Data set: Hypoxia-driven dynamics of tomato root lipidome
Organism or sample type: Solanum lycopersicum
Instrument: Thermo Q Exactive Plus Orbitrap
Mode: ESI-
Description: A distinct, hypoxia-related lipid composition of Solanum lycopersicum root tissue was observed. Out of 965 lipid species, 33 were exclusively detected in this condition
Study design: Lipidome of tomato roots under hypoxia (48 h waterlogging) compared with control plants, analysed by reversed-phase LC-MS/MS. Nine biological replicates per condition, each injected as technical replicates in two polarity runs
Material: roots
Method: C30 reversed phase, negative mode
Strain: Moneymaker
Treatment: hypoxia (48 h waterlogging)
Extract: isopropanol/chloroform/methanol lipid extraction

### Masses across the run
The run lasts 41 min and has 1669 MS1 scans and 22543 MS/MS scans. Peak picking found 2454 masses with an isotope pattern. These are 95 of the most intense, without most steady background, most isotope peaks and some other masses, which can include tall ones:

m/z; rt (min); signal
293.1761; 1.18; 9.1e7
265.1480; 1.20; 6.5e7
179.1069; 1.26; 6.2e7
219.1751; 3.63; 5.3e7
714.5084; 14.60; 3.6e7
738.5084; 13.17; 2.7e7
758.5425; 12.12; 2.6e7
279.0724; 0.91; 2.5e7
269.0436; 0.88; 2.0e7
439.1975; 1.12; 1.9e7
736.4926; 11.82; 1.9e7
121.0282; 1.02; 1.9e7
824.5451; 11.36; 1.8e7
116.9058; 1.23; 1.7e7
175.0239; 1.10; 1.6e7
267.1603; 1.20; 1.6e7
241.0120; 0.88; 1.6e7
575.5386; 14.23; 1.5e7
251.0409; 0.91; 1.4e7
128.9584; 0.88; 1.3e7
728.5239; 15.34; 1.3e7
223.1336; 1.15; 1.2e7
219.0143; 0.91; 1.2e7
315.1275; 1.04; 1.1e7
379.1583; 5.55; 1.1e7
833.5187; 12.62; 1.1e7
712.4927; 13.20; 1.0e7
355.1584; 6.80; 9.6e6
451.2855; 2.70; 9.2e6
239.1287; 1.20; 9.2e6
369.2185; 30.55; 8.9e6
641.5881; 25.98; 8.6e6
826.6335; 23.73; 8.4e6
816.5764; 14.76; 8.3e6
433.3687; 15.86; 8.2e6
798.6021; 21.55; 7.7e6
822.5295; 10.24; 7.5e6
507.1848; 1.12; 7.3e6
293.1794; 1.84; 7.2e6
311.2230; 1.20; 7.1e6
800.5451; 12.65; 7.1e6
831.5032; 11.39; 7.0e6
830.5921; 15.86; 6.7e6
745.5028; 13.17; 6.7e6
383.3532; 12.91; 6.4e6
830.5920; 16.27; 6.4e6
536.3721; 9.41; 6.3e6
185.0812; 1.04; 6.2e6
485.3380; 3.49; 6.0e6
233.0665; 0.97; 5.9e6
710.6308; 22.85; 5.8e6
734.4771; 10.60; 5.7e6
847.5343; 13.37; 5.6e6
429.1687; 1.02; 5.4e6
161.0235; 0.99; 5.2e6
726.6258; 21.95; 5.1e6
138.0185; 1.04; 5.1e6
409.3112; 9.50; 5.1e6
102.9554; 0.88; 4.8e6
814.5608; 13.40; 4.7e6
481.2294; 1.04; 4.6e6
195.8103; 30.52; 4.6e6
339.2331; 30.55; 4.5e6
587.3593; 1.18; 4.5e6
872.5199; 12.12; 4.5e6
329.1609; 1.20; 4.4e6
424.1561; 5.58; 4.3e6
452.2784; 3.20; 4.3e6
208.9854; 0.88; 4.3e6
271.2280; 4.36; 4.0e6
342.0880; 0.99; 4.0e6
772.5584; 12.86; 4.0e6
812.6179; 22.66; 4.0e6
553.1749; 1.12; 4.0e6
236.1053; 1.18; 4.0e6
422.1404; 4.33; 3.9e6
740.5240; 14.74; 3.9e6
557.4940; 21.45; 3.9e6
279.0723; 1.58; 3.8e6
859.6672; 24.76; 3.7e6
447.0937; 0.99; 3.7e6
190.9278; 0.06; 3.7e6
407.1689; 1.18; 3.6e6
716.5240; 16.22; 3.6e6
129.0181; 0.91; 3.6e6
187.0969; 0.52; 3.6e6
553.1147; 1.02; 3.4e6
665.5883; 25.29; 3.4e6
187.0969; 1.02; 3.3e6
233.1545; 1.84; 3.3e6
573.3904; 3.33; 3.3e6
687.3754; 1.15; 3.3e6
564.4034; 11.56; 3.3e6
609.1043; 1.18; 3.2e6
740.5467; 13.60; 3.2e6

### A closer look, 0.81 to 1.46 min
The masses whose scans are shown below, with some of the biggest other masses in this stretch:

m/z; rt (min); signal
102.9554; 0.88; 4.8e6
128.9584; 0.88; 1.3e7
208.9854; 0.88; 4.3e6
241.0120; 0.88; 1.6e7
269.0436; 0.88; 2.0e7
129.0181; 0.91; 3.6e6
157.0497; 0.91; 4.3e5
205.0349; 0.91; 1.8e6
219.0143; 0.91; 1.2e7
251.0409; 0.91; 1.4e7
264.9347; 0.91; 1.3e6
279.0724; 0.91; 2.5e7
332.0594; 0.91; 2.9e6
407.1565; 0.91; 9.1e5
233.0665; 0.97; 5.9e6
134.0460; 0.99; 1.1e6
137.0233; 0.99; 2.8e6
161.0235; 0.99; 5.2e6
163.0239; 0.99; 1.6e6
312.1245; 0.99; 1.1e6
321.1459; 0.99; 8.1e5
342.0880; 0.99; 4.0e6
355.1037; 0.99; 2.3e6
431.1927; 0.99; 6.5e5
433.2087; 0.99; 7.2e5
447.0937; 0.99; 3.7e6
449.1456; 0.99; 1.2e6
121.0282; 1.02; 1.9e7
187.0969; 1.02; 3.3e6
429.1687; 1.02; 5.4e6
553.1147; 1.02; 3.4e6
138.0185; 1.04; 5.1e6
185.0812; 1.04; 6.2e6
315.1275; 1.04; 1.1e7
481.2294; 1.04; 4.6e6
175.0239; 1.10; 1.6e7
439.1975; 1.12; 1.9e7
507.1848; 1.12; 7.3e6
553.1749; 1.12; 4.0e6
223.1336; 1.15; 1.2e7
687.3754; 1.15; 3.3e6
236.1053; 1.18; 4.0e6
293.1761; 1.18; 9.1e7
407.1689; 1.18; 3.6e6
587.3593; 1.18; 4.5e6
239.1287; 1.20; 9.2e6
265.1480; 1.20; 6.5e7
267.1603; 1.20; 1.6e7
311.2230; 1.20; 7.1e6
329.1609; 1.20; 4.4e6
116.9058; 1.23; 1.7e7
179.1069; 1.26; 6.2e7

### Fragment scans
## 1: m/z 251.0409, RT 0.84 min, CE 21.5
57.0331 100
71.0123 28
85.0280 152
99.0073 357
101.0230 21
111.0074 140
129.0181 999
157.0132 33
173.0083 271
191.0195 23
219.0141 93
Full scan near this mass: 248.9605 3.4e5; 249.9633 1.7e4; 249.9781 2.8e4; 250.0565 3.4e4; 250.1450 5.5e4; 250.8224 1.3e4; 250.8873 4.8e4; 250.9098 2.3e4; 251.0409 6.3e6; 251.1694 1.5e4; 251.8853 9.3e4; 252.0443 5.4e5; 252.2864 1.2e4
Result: Composition C8H11O9-; not identified further.

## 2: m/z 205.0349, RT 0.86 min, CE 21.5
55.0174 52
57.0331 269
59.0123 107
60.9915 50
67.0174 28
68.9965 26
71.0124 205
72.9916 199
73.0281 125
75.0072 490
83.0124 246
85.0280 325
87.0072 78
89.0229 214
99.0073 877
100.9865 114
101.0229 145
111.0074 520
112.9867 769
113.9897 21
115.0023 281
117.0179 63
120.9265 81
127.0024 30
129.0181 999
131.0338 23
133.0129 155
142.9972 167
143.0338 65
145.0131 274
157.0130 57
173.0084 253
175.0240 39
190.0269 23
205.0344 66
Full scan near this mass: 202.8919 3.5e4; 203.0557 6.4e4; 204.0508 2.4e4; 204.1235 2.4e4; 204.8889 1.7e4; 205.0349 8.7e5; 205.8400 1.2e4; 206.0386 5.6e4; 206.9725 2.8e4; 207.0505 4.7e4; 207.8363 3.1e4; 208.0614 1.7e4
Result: Comes out with scan 1, and together they fit one molecule, C7H10O7, as [M+HCOO]- there and [M-H]- here. That would make the ion C7H9O7-.

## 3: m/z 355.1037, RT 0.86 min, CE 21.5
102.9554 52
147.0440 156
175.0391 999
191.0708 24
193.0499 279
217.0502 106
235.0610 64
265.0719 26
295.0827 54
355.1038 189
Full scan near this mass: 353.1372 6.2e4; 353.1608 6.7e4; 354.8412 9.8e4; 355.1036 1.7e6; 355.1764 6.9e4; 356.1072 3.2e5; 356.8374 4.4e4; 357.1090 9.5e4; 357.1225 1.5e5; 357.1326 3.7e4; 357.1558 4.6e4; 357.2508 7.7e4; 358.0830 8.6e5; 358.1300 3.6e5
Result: Tentatively Feruloyl Hexoside, COc1cc(C=CC(=O)OC2OC(CO)C(O)C(O)C2O)ccc1O or a related isomer (C16H20O9, [M-H]-). Confidence 0.69.
Fragment ions: m/z 355.1038 C16H19O9- precursor | m/z 295.0827 C14H15O7- loss of C2H4O2 | m/z 235.0610 C12H11O5- | m/z 217.0502 C12H9O4- | m/z 193.0499 C10H9O4- | m/z 175.0391 C10H7O3-

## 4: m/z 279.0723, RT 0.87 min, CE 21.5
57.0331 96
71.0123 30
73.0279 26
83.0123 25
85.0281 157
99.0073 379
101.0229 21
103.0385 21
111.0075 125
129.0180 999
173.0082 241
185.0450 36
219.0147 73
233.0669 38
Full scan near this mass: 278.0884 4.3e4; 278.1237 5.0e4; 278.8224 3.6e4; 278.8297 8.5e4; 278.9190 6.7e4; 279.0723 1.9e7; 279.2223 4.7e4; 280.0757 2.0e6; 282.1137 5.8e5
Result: Composition C10H15O9-; not identified further.

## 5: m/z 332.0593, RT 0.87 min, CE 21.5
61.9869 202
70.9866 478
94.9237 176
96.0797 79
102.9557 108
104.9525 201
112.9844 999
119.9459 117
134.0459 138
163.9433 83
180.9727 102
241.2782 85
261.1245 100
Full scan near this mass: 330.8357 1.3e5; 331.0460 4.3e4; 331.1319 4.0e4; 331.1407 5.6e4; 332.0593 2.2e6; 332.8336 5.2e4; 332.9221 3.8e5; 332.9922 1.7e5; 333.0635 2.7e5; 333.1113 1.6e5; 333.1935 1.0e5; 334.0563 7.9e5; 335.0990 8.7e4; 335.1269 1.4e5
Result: Reads as inorganic or metal-containing ion. Confidence 0.80.

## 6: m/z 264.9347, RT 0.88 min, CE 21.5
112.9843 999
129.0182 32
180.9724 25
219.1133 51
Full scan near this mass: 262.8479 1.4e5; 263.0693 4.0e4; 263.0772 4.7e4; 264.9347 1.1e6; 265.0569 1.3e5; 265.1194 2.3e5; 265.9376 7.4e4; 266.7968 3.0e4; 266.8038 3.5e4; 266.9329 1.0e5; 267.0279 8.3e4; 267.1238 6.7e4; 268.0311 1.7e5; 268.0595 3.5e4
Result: Reads as salt cluster ion (C4H4O8Na2K-). Confidence 0.96.

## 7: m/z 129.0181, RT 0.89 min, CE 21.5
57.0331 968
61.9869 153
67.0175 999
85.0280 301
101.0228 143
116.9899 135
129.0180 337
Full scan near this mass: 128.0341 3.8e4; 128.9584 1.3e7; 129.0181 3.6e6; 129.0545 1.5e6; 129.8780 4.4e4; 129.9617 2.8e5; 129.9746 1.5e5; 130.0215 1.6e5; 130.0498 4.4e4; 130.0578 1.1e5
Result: Neutral losses: CO2 to 85.0280. The spectrum may be mixed.

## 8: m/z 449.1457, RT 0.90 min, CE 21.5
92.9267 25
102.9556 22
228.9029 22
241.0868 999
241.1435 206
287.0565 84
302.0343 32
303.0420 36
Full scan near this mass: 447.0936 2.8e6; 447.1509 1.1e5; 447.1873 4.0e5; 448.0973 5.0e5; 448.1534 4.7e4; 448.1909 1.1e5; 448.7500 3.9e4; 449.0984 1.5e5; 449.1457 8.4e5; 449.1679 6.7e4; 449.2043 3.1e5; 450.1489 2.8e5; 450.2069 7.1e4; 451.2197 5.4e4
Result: Composition C22H25O10-; not identified further. Confidence 0.95.
Fragment ions: m/z 287.0565 C15H11O6- | m/z 241.0868 C15H13O3-

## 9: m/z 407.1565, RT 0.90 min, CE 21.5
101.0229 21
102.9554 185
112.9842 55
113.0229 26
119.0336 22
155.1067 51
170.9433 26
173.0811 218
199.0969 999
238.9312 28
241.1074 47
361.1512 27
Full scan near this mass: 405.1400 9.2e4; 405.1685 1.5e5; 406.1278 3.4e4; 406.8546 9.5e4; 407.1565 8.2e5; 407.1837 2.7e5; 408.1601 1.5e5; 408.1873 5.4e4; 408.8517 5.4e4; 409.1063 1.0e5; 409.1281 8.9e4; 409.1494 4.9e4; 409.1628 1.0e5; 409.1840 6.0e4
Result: C17H27O11-; most likely C16H26O9 as [M+HCOO]-. No structure assigned. Confidence 0.97.
Fragment ions: m/z 241.1074 C12H17O5- | m/z 199.0969 C10H15O4- | m/z 173.0811 C8H13O4-

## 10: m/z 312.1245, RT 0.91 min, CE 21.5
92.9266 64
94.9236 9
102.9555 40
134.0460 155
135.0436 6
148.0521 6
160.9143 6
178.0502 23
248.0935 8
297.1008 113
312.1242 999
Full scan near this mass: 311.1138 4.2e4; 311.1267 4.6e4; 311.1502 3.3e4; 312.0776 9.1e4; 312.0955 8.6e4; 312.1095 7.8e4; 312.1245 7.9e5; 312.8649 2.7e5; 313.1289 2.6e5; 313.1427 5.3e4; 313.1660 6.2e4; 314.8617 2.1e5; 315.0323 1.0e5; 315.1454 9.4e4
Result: Likely feruloyltyramine, COc1cc(C=CC(=O)NCCc2ccc(O)cc2)ccc1O or a close isomer (C18H19NO4, [M-H]-). Confidence 0.83.
Structure candidates for C18H19NO4 [M-H]-, most likely first: 0.49 feruloyltyramine, COc1cc(C=CC(=O)NCCc2ccc(O)cc2)ccc1O | 0.05 COc1ccc(C=CC(=O)NCCc2ccc(O)cc2)cc1O | 0.04 N-Caffeoyl O-methyltyramine, COc1ccc(CCNC(=O)C=Cc2ccc(O)c(O)c2)cc1 | 0.42 none of these
Fragment ions: m/z 312.1242 C18H18NO4- precursor | m/z 297.1008 C17H15NO4-• | m/z 248.0935 C13H14NO4- loss of C5H4 | m/z 178.0502 C9H8NO3- | m/z 134.0460 C4H8NO4-

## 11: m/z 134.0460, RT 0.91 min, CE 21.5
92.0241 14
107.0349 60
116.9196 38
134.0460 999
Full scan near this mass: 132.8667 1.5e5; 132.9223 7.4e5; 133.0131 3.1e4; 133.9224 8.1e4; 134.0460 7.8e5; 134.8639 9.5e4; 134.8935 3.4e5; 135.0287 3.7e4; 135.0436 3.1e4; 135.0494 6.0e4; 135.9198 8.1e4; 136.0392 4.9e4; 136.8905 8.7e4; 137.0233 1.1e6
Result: Best ion formula, uncertain: C4H8NO4-. This scan alone may not settle the call. Confidence 0.69.
Fragment ions: m/z 134.0460 C4H8NO4- precursor | m/z 107.0349 C3H7O4- loss of HCN

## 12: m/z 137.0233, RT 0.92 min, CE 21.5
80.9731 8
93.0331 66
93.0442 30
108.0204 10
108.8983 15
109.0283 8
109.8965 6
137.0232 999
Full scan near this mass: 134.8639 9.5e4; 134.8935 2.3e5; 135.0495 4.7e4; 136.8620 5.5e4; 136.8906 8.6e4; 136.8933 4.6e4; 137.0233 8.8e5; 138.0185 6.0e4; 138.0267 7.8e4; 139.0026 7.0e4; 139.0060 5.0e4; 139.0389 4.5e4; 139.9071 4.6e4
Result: Neutral losses: CO to 109.0283, CO2 to 93.0331.

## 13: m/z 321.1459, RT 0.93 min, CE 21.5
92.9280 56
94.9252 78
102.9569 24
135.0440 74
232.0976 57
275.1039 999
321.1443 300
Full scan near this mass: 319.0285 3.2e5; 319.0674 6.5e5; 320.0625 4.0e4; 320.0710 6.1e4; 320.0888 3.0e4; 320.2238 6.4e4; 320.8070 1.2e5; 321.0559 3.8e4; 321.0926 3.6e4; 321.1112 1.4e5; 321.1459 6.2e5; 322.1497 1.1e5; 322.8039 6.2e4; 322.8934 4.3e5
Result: Best ion formula, uncertain: C16H21N2O5-. Confidence 0.83.
Fragment ions: m/z 321.1443 C16H21N2O5- precursor | m/z 275.1039 C14H15N2O4- loss of C2H6O | m/z 232.0976 C13H14NO3- loss of C3H7NO2

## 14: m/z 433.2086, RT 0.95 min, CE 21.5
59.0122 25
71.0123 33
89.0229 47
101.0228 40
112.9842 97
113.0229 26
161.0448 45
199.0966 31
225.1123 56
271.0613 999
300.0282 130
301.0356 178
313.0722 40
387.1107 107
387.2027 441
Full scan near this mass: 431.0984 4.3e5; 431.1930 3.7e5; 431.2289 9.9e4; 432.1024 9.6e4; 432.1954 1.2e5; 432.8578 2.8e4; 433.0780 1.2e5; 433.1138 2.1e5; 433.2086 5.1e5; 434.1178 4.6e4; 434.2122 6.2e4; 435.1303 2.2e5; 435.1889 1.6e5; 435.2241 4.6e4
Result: Best ion formula, uncertain: C20H33O10-. Another ion of the same compound would help confirm this. Some main peaks are unassigned, so the spectrum may be mixed.

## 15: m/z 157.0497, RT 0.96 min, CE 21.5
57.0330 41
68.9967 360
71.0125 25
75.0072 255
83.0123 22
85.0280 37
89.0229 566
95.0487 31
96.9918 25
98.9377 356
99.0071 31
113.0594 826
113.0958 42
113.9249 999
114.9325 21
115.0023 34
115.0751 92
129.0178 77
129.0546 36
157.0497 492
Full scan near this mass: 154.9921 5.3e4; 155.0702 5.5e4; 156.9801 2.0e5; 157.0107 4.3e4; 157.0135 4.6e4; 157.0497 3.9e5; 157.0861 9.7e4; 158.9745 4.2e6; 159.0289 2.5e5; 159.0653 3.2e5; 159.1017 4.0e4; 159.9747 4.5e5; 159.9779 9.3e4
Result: Reads as inorganic or metal-containing ion. This scan alone may not settle the call. Confidence 0.78.

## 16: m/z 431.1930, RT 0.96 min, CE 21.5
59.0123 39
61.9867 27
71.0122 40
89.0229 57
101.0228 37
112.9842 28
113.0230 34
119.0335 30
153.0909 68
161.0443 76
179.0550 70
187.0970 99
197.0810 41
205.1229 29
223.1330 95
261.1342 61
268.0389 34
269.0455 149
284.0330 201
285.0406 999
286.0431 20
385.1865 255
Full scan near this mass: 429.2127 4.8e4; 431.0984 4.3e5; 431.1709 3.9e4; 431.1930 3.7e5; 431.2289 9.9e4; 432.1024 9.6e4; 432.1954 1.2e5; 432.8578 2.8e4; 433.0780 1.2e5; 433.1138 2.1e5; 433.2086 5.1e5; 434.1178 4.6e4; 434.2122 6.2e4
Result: Composition C20H31O10-; not identified further. The spectrum may be mixed.

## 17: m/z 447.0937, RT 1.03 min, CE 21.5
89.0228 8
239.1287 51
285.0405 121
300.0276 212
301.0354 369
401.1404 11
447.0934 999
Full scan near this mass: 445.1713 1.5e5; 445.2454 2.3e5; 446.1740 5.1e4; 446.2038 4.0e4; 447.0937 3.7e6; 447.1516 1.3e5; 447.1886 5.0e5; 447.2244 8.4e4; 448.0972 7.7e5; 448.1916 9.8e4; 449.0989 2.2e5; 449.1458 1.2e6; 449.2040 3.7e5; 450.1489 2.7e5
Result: Tentatively quercitrin, CC1OC(Oc2c(-c3ccc(O)c(O)c3)oc3cc(O)cc(O)c3c2=O)C(O)C(O)C1O or a related isomer (C21H20O11, [M-H]-). Confidence 0.53.
Fragment ions: m/z 447.0934 C21H19O11- precursor | m/z 301.0354 C15H9O7- | m/z 300.0276 C15H8O7-• | m/z 285.0405 C15H9O6-

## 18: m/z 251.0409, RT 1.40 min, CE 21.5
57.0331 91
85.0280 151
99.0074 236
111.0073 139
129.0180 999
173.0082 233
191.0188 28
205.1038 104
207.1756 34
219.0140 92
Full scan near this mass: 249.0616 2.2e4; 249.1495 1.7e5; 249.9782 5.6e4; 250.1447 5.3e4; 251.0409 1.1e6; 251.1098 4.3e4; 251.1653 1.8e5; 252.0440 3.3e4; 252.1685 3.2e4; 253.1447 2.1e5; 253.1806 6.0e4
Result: Composition C8H11O9-; not identified further.

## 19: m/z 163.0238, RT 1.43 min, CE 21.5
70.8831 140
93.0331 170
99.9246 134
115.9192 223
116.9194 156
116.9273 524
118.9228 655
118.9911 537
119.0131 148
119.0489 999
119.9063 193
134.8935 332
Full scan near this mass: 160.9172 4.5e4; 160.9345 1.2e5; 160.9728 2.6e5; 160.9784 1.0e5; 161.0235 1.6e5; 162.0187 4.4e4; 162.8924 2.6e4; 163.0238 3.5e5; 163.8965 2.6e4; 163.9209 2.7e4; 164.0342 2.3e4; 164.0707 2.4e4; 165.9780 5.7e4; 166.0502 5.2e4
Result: Reads as inorganic or metal-containing ion. Confidence 0.80.

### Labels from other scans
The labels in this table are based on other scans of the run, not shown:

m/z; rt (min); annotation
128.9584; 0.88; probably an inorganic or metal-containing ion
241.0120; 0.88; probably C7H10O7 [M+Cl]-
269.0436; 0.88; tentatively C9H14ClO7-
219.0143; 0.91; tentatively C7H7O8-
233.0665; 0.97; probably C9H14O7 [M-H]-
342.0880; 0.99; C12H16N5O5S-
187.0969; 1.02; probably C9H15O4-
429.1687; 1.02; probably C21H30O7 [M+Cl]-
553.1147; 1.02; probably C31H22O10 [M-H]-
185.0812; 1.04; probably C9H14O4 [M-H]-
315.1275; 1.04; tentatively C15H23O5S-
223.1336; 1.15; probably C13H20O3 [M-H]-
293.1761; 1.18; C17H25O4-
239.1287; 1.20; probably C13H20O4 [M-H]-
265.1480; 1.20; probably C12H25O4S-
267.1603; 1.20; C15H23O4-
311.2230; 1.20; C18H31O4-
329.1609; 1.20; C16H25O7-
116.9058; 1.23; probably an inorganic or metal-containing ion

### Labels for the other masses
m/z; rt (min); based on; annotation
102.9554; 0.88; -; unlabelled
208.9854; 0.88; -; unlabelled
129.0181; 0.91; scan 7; unlabelled
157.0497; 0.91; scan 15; probably an inorganic or metal-containing ion
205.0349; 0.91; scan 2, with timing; probably [M-H]- of the molecule that gives 241.0120 (C7H10O7)
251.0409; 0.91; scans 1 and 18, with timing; probably [M+HCOO]- of the molecule that gives 241.0120 (C7H10O7)
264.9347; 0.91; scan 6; probably a salt cluster ion
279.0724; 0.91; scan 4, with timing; probably [M+HCOO]- of the molecule that gives 233.0665 (C9H14O7)
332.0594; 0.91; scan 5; probably an inorganic or metal-containing ion
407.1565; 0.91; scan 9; probably C16H26O9 [M+HCOO]-
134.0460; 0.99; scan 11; tentatively C4H8NO4-
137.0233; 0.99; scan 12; unlabelled
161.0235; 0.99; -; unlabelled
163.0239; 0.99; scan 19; probably an inorganic or metal-containing ion
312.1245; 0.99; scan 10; likely feruloyltyramine or an isomer, C18H19NO4 [M-H]-
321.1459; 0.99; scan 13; tentatively C16H21N2O5-
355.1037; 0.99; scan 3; tentatively Feruloyl Hexoside or an isomer, C16H20O9 [M-H]-
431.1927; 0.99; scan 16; probably C20H31O10- (the spectrum may be mixed)
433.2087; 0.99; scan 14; tentatively C20H33O10- (the spectrum may be mixed)
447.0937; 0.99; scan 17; tentatively quercitrin or an isomer, C21H20O11 [M-H]-
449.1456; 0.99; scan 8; C22H25O10-
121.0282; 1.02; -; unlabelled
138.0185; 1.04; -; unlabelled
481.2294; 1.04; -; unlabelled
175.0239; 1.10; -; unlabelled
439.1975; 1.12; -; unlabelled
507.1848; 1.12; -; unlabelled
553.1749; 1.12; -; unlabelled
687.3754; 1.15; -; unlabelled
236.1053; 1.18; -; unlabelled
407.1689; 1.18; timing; probably [M+CF3COO]- of the molecule that gives 293.1761 (C17H26O4)
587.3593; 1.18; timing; probably [2M-H]- of the molecule that gives 293.1761 (C17H26O4)
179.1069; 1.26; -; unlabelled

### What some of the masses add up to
- At 0.88 min, 3 masses probably come from one molecule, C7H10O7: 241.0120 [M+Cl]-, 205.0349 [M-H]- and 251.0409 [M+HCOO]-.
- At 0.97 min, 2 masses probably come from one molecule, C9H14O7: 233.0665 [M-H]- and 279.0724 [M+HCOO]-.
- At 1.18 min, 3 masses probably come from one molecule, C17H26O4: 293.1761 [M-H]-, 407.1689 [M+CF3COO]- and 587.3593 [2M-H]-.